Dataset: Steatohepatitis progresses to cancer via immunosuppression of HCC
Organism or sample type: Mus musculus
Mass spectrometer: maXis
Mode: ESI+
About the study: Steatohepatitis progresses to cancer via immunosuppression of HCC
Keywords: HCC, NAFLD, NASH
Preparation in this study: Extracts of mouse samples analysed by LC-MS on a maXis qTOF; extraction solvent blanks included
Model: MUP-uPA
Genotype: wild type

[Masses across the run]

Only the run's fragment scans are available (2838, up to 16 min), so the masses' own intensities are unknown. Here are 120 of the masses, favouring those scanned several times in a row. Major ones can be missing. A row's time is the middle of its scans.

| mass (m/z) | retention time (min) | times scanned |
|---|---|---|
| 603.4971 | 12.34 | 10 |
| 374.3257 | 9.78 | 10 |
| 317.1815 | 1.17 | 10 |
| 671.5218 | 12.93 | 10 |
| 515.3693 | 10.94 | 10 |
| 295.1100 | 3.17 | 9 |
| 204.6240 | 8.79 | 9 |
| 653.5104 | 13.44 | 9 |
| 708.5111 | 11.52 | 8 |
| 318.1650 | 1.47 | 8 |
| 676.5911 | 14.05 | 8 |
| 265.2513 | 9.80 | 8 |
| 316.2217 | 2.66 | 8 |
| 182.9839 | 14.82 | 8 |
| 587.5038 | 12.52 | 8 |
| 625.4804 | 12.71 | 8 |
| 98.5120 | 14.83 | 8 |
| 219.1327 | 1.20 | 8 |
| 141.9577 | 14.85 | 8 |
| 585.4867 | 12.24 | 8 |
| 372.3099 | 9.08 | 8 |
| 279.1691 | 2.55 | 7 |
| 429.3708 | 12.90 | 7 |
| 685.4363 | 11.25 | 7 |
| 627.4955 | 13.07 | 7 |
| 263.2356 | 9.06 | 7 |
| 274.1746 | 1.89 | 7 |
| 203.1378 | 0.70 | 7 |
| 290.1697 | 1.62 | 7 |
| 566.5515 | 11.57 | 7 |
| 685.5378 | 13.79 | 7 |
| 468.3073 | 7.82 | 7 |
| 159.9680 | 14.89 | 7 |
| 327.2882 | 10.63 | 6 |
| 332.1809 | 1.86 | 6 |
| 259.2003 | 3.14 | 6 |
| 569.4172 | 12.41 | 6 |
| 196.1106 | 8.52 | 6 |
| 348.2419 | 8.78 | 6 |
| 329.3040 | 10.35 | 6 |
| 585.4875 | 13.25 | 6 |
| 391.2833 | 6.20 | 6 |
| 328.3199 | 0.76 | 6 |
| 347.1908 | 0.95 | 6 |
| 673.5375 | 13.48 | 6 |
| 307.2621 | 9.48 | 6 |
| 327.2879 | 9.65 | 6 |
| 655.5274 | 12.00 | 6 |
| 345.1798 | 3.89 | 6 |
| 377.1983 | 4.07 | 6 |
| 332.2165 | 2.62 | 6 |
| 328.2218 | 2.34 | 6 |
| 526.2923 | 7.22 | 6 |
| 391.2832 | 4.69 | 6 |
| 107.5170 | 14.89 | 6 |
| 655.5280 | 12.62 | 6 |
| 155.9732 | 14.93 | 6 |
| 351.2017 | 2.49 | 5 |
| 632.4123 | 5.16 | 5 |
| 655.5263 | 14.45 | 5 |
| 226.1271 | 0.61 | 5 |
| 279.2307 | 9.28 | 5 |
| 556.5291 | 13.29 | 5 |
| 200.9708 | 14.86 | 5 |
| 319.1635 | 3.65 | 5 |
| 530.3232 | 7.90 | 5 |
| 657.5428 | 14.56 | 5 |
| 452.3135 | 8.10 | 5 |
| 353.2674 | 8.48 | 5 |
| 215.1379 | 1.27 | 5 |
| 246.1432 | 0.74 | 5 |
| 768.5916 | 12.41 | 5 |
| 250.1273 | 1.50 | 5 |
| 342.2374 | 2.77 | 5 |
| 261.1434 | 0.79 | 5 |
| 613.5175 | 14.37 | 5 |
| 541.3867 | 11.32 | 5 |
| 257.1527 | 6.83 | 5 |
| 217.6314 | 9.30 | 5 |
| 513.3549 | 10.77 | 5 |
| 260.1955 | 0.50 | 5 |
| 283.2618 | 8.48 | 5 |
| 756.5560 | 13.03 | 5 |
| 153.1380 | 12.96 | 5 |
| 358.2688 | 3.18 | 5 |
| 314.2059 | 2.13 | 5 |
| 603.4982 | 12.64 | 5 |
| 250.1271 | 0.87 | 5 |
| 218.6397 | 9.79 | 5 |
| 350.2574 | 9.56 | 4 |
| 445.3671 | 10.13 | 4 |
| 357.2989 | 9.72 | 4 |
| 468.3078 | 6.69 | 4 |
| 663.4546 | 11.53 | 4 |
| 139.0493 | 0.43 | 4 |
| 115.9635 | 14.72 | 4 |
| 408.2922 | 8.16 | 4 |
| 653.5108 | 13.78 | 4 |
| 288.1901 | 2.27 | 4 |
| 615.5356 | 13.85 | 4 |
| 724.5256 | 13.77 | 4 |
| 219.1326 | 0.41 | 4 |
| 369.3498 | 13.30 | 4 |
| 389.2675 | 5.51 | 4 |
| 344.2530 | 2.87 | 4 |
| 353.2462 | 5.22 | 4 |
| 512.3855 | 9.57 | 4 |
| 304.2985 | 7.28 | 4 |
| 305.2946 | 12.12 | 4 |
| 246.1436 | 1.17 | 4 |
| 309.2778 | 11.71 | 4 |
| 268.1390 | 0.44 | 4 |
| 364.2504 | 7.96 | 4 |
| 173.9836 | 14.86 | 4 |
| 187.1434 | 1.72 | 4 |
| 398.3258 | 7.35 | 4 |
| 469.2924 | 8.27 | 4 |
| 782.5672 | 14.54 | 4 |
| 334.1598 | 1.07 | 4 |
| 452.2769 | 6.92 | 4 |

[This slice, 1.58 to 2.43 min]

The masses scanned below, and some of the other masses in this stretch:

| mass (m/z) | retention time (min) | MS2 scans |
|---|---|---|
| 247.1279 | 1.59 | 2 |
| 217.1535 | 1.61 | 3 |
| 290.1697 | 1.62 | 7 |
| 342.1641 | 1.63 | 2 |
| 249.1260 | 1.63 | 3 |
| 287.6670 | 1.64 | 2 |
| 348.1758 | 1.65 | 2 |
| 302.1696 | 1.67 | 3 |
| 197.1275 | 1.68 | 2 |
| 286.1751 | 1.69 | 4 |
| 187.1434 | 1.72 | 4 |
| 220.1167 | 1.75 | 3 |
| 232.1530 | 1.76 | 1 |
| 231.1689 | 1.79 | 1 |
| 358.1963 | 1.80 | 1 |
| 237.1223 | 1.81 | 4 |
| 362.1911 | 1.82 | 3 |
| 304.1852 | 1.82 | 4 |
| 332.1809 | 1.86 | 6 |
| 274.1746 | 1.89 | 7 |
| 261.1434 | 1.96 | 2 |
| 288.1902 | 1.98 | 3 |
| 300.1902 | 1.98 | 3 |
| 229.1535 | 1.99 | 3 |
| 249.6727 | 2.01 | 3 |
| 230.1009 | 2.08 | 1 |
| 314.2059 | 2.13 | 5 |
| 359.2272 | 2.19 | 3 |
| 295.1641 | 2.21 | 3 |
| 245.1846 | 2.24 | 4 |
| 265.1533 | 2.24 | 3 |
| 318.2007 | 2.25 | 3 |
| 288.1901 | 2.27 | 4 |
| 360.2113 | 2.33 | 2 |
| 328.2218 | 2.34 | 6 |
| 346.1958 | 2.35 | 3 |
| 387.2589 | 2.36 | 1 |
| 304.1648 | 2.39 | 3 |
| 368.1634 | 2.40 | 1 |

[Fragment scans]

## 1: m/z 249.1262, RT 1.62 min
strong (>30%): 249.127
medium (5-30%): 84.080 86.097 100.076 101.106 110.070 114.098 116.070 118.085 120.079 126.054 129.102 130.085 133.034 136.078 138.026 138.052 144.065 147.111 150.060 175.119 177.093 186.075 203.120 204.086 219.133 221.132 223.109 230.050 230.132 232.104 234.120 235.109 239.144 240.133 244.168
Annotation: The ion is C10H21N2O3S+. Class: Carboxylic acids and derivatives. A better scan would help confirm this.
Annotated peaks:
  84.080: C5H10N+
  86.097: C5H12N+
  100.076: C5H10NO+
  101.106: C5H13N2+
  116.070: C5H10NO2+
  118.085: C5H12NO2+
  120.079: C8H10N+
  126.054: C6H8NO2+
  129.102: C6H13N2O+
  130.085: C6H12NO2+
  136.078: C5H14NOS+
  144.065: C6H10NO3+
  177.093: C8H17O2S+ (loss of C2H4N2O)
  203.120: C9H19N2OS+ (loss of CH2O2)
  221.132: C9H21N2O2S+ (loss of CO)
  223.109: C8H19N2O3S+ (loss of C2H2)
  235.109: C9H19N2O3S+ (loss of CH2)
  249.127: C10H21N2O3S+ precursor

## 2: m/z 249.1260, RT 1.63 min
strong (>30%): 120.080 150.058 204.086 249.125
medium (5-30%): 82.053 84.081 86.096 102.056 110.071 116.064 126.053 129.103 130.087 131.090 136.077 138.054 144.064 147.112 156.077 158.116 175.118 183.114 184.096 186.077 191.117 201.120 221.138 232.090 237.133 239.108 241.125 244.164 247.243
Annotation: Tentatively met-val, CSCCC(N)C(=O)NC(C(=O)O)C(C)C or a related isomer (C10H20N2O3S, [M+H]+). Class: Carboxylic acids and derivatives. A better scan would help confirm this.
Candidates for C10H20N2O3S [M+H]+, with the chance of each:
  40% met-val, CSCCC(N)C(=O)NC(C(=O)O)C(C)C
  60% something else
Annotated peaks:
  84.081: C5H10N+
  86.096: C5H12N+
  102.056: C4H8NO2+
  120.080: C8H10N+
  126.053: C6H8NO2+
  129.103: C6H13N2O+
  130.087: C6H12NO2+
  136.077: C5H14NOS+
  138.054: C7H8NO2+
  144.064: C6H10NO3+
  147.112: C6H15N2O2+
  150.058: C5H12NO2S+ (loss of C5H9NO)
  158.116: C8H16NO2+ (loss of C2H5NOS)
  183.114: C9H15N2O2+
  184.096: C9H14NO3+
  249.125: C10H21N2O3S+ precursor

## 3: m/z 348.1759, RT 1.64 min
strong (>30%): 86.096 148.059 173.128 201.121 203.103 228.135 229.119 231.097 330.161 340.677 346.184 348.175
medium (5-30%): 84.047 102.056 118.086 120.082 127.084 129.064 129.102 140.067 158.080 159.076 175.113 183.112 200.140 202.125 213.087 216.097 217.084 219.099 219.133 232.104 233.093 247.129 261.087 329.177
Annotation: Likely formula C14H25N3O7 ([M+H]+, ion C14H26N3O7+).
Annotated peaks:
  86.096: C5H12N+
  102.056: C4H8NO2+
  118.086: C5H12NO2+
  120.082: C8H10N+
  129.102: C6H13N2O+
  148.059: C5H10NO4+
  158.080: C7H12NO3+
  159.076: C6H11N2O3+
  173.128: C8H17N2O2+
  183.112: C9H15N2O2+
  201.121: C9H17N2O3+
  203.103: C8H15N2O4+
  213.087: C9H13N2O4+
  216.097: C8H14N3O4+
  219.133: C9H19N2O4+
  229.119: C10H17N2O4+
  231.097: C9H15N2O5+
  233.093: C12H13N2O3+
  247.129: C10H19N2O5+
  348.175: C14H26N3O7+ precursor

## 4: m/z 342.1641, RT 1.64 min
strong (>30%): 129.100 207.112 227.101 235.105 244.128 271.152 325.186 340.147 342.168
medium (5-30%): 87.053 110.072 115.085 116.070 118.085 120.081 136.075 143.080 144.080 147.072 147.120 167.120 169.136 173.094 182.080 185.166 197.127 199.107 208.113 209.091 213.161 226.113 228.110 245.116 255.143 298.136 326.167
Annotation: Likely formula C15H23N3O6 ([M+H]+, ion C15H24N3O6+). A better scan would help confirm this.
Candidates for C15H23N3O6 [M+H]+, with the chance of each:
  20% Pro-Glu-Pro, O=C(O)CCC(NC(=O)C1CCCN1)C(=O)N1CCCC1C(=O)O
  80% something else
Annotated peaks:
  110.072: C5H8N3+
  115.085: C5H11N2O+
  116.070: C5H10NO2+
  118.085: C5H12NO2+
  120.081: C8H10N+
  129.100: C6H13N2O+
  136.075: C8H10NO+
  143.080: C6H11N2O2+
  144.080: C10H10N+
  182.080: C9H12NO3+
  197.127: C10H17N2O2+
  199.107: C9H15N2O3+
  207.112: C11H15N2O2+
  209.091: C10H13N2O3+
  227.101: C10H15N2O4+
  235.105: C12H15N2O3+
  244.128: C10H18N3O4+ (loss of C5H6O2)
  271.152: C14H23O5+ (loss of CHN3O)
  298.136: C13H20N3O5+ (loss of C2H4O)
  342.168: C15H24N3O6+ precursor

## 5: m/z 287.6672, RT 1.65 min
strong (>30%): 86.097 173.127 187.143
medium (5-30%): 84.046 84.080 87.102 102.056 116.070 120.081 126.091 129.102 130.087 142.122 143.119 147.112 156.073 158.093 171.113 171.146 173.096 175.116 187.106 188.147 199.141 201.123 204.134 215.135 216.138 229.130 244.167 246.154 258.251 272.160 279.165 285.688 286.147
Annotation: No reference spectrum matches. No confident formula. Fragments with one fitting formula: 86.097 C5H12N+, 84.080 C5H10N+. Possible markers: 86.097 (leucine or isoleucine immonium), 84.080 (lysine or pipecolate immonium).

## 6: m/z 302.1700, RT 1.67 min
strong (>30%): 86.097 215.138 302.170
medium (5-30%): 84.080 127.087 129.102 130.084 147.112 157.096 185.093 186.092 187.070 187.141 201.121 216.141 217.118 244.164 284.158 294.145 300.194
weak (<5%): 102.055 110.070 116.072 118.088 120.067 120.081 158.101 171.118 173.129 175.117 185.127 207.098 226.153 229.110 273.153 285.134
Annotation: Likely formula C13H23N3O5 ([M+H]+, ion C13H24N3O5+).
Annotated peaks:
  84.080: C5H10N+
  86.097: C5H12N+
  102.055: C4H8NO2+
  110.070: C5H8N3+
  120.081: C8H10N+
  127.087: C6H11N2O+
  129.102: C6H13N2O+
  130.084: C6H12NO2+
  147.112: C6H15N2O2+
  157.096: C7H13N2O2+
  173.129: C8H17N2O2+
  185.093: C8H13N2O3+
  185.127: C9H17N2O2+
  186.092: C12H12NO+
  187.070: C7H11N2O4+
  201.121: C9H17N2O3+
  207.098: C7H15N2O5+ (loss of C6H9N)
  215.138: C10H19N2O3+ (loss of C3H5NO2)
  217.118: C9H17N2O4+ (loss of C4H7NO)
  226.153: C11H20N3O2+ (loss of C2H4O3)
  244.164: C11H22N3O3+ (loss of C2H2O2)
  284.158: C13H22N3O4+ (loss of H2O)
  302.170: C13H24N3O5+ precursor

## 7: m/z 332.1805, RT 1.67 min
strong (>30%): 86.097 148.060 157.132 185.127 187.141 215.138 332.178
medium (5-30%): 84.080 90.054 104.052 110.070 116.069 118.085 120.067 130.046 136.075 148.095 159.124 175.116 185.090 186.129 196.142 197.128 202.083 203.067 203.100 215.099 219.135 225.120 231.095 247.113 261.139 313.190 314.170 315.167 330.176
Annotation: Tentative composition C14H26N3O6+.
Candidates for C14H25N3O6 [M+H]+, with the chance of each:
  7% Ile-Ala-Glu, CCC(C)C(N)C(=O)NC(C)C(=O)NC(CCC(=O)O)C(=O)O
  4% Ala-Ile-Glu, CCC(C)C(NC(=O)C(C)N)C(=O)NC(CCC(=O)O)C(=O)O
  89% something else
Annotated peaks:
  84.080: C5H10N+
  86.097: C5H12N+
  90.054: C3H8NO2+
  110.070: C5H8N3+
  116.069: C5H10NO2+
  118.085: C5H12NO2+
  120.067: C4H10NO3+
  136.075: C8H10NO+
  148.060: C5H10NO4+
  148.095: C6H14NO3+
  157.132: C8H17N2O+
  185.090: C8H13N2O3+
  185.127: C9H17N2O2+
  197.128: C10H17N2O2+
  203.067: C7H11N2O5+
  203.100: C8H15N2O4+
  215.138: C10H19N2O3+
  231.095: C9H15N2O5+
  314.170: C14H24N3O5+ (loss of H2O)

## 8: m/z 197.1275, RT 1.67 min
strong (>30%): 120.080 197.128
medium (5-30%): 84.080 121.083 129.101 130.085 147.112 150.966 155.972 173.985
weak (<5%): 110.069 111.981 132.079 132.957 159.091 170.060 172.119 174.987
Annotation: The ion is C10H17N2O2+. A better scan would help confirm this.
Annotated peaks:
  84.080: C5H10N+
  120.080: C8H10N+ (loss of C2H7NO2)
  129.101: C6H13N2O+ (loss of C4H4O)
  130.085: C6H12NO2+ (loss of C4H5N)
  147.112: C6H15N2O2+ (loss of C4H2)
  197.128: C10H17N2O2+ precursor

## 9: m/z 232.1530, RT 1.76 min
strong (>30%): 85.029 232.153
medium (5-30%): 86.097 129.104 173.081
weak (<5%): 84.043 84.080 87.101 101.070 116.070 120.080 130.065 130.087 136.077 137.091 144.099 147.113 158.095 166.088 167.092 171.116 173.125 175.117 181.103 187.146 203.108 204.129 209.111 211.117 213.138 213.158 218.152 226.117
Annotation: The ion is C11H22NO4+.
Annotated peaks:
  84.080: C5H10N+
  85.029: C4H5O2+
  86.097: C5H12N+
  120.080: C8H10N+
  130.065: C9H8N+
  130.087: C6H12NO2+
  173.081: C8H13O4+ (loss of C3H9N)
  232.153: C11H22NO4+ precursor

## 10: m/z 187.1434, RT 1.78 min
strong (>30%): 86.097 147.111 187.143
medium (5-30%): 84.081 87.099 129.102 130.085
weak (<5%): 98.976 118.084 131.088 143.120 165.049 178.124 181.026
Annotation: The ion is C9H19N2O2+.
Annotated peaks:
  84.081: C5H10N+
  86.097: C5H12N+
  129.102: C6H13N2O+ (loss of C3H6O)
  130.085: C6H12NO2+ (loss of C3H7N)
  147.111: C6H15N2O2+ (loss of C3H4)
  187.143: C9H19N2O2+ precursor

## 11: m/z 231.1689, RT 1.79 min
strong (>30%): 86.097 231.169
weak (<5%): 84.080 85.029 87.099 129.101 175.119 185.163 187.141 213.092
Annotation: Neutral formula C11H22N2O3 ([M+H]+); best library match H-Ile-Val-OH, SMILES CCC(C)C(N)C(=O)NC(C(=O)O)C(C)C. The spectrum does not separate it from CCCCNCC(=O)NC(C(=O)O)C(C)C. (Organic acids and derivatives / Carboxylic acids and derivatives).
Annotated peaks:
  85.029: C4H5O2+
  86.097: C5H12N+
  185.163: C10H21N2O+ (loss of CH2O2)
  231.169: C11H23N2O3+ precursor

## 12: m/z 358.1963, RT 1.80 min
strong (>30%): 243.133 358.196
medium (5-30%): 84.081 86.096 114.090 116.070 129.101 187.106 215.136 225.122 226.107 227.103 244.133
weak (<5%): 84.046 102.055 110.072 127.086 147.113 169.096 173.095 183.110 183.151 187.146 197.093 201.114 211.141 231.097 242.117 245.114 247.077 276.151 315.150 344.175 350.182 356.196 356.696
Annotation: Likely formula C16H27N3O6 ([M+H]+, ion C16H28N3O6+). Class: Carboxylic acids and derivatives.
Candidates for C16H27N3O6 [M+H]+, with the chance of each:
  17% NCCCCCC(=O)NC(CCC(=O)O)C(=O)N1CCCC1C(=O)O (in silico)
  83% something else
Annotated peaks:
  84.081: C5H10N+
  86.096: C5H12N+
  102.055: C4H8NO2+
  114.090: C6H12NO+
  116.070: C5H10NO2+
  127.086: C6H11N2O+
  129.101: C6H13N2O+
  147.113: C6H15N2O2+
  169.096: C8H13N2O2+
  183.110: C9H15N2O2+
  187.106: C8H15N2O3+
  187.146: C14H19+
  225.122: C11H17N2O3+
  226.107: C11H16NO4+
  227.103: C10H15N2O4+
  231.097: C9H15N2O5+
  243.133: C11H19N2O4+
  244.133: C15H18NO2+
  358.196: C16H28N3O6+ precursor

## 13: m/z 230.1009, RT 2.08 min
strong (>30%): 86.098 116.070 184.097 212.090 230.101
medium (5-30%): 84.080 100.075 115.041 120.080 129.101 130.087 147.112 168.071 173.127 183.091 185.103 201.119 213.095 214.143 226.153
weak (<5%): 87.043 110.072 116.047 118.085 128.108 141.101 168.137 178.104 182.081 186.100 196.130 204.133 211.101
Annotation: Tentative composition C10H16NO5+.
Annotated peaks:
  84.080: C5H10N+
  86.098: C5H12N+
  100.075: C5H10NO+
  116.070: C5H10NO2+
  120.080: C8H10N+
  130.087: C6H12NO2+
  184.097: C9H14NO3+ (loss of CH2O2)
  212.090: C10H14NO4+ (loss of H2O)
  230.101: C10H16NO5+ precursor

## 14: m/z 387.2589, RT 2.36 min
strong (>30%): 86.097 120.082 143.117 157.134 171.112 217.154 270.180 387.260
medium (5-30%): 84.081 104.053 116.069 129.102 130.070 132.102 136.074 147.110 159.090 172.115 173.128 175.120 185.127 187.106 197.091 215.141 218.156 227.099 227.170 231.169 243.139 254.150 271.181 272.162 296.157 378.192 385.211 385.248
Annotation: Likely formula C18H34N4O5 ([M+H]+, ion C18H35N4O5+).
Annotated peaks:
  84.081: C5H10N+
  86.097: C5H12N+
  116.069: C5H10NO2+
  120.082: C8H10N+
  129.102: C6H13N2O+
  132.102: C6H14NO2+
  143.117: C7H15N2O+
  157.134: C8H17N2O+
  159.090: C10H11N2+
  171.112: C8H15N2O2+
  173.128: C8H17N2O2+
  185.127: C9H17N2O2+
  187.106: C8H15N2O3+
  197.091: C9H13N2O3+
  215.141: C15H19O+
  217.154: C10H21N2O3+
  231.169: C11H23N2O3+
  243.139: C16H19O2+
  254.150: C12H20N3O3+
  270.180: C13H24N3O3+
  272.162: C17H22NO2+
  387.260: C18H35N4O5+ precursor

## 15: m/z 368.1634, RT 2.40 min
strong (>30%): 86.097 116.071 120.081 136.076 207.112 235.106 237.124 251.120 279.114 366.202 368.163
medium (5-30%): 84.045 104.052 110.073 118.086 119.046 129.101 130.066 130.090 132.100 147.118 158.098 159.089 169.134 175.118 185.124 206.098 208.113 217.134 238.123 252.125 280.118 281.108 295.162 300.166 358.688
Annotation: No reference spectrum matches. Tentative formulas, best first: C17H26N3O4S+ 0.15. Fragments with one fitting formula: 130.066 C9H8N+, 120.081 C8H10N+, 118.086 C5H12NO2+, 116.071 C5H10NO2+, 86.097 C5H12N+, 84.045 C4H6NO+. Possible markers: 120.081 (phenylalanine immonium), 86.097 (leucine or isoleucine immonium).

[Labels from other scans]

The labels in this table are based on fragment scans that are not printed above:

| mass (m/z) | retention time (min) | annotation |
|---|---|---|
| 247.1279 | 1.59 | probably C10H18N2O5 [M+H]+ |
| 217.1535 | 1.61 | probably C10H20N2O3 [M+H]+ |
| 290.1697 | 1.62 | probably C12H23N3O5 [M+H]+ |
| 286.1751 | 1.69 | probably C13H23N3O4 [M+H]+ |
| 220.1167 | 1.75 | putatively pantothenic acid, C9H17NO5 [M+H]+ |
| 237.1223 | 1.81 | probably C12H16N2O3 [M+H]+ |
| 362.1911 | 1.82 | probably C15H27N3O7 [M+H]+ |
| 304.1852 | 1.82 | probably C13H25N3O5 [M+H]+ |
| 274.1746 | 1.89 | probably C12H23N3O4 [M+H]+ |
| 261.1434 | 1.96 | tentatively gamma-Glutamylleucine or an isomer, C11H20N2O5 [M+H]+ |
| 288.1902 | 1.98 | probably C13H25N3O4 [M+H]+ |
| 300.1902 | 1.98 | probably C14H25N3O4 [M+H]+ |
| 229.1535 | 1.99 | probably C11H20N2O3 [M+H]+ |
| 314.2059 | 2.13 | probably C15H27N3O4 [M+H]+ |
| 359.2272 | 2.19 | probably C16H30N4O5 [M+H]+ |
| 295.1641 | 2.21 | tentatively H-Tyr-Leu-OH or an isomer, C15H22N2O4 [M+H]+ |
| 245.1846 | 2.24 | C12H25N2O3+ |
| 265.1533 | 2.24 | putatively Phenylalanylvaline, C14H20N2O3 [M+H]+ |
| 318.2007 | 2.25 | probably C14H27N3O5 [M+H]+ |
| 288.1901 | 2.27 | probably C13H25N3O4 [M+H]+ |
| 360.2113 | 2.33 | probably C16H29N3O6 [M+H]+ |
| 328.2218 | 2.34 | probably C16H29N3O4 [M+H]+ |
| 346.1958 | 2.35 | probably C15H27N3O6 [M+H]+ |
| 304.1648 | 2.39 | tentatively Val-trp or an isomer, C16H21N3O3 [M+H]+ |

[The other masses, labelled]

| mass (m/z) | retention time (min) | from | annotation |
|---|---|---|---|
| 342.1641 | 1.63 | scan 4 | probably C15H23N3O6 [M+H]+ |
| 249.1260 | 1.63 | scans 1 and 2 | tentatively met-val or an isomer, C10H20N2O3S [M+H]+ |
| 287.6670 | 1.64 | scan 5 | unknown |
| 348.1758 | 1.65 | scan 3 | probably C14H25N3O7 [M+H]+ |
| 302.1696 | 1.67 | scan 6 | probably C13H23N3O5 [M+H]+ |
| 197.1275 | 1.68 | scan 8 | probably C10H17N2O2+ |
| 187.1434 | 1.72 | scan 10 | C9H19N2O2+ |
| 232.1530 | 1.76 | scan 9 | C11H22NO4+ |
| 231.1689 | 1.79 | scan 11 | putatively H-Ile-Val-OH or an isomer, C11H22N2O3 [M+H]+ |
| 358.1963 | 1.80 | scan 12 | probably C16H27N3O6 [M+H]+ |
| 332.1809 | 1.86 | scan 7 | tentatively C14H26N3O6+ |
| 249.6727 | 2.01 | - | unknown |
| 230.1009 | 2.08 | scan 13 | tentatively C10H16NO5+ |
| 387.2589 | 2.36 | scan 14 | probably C18H34N4O5 [M+H]+ |
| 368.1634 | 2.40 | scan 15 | unknown |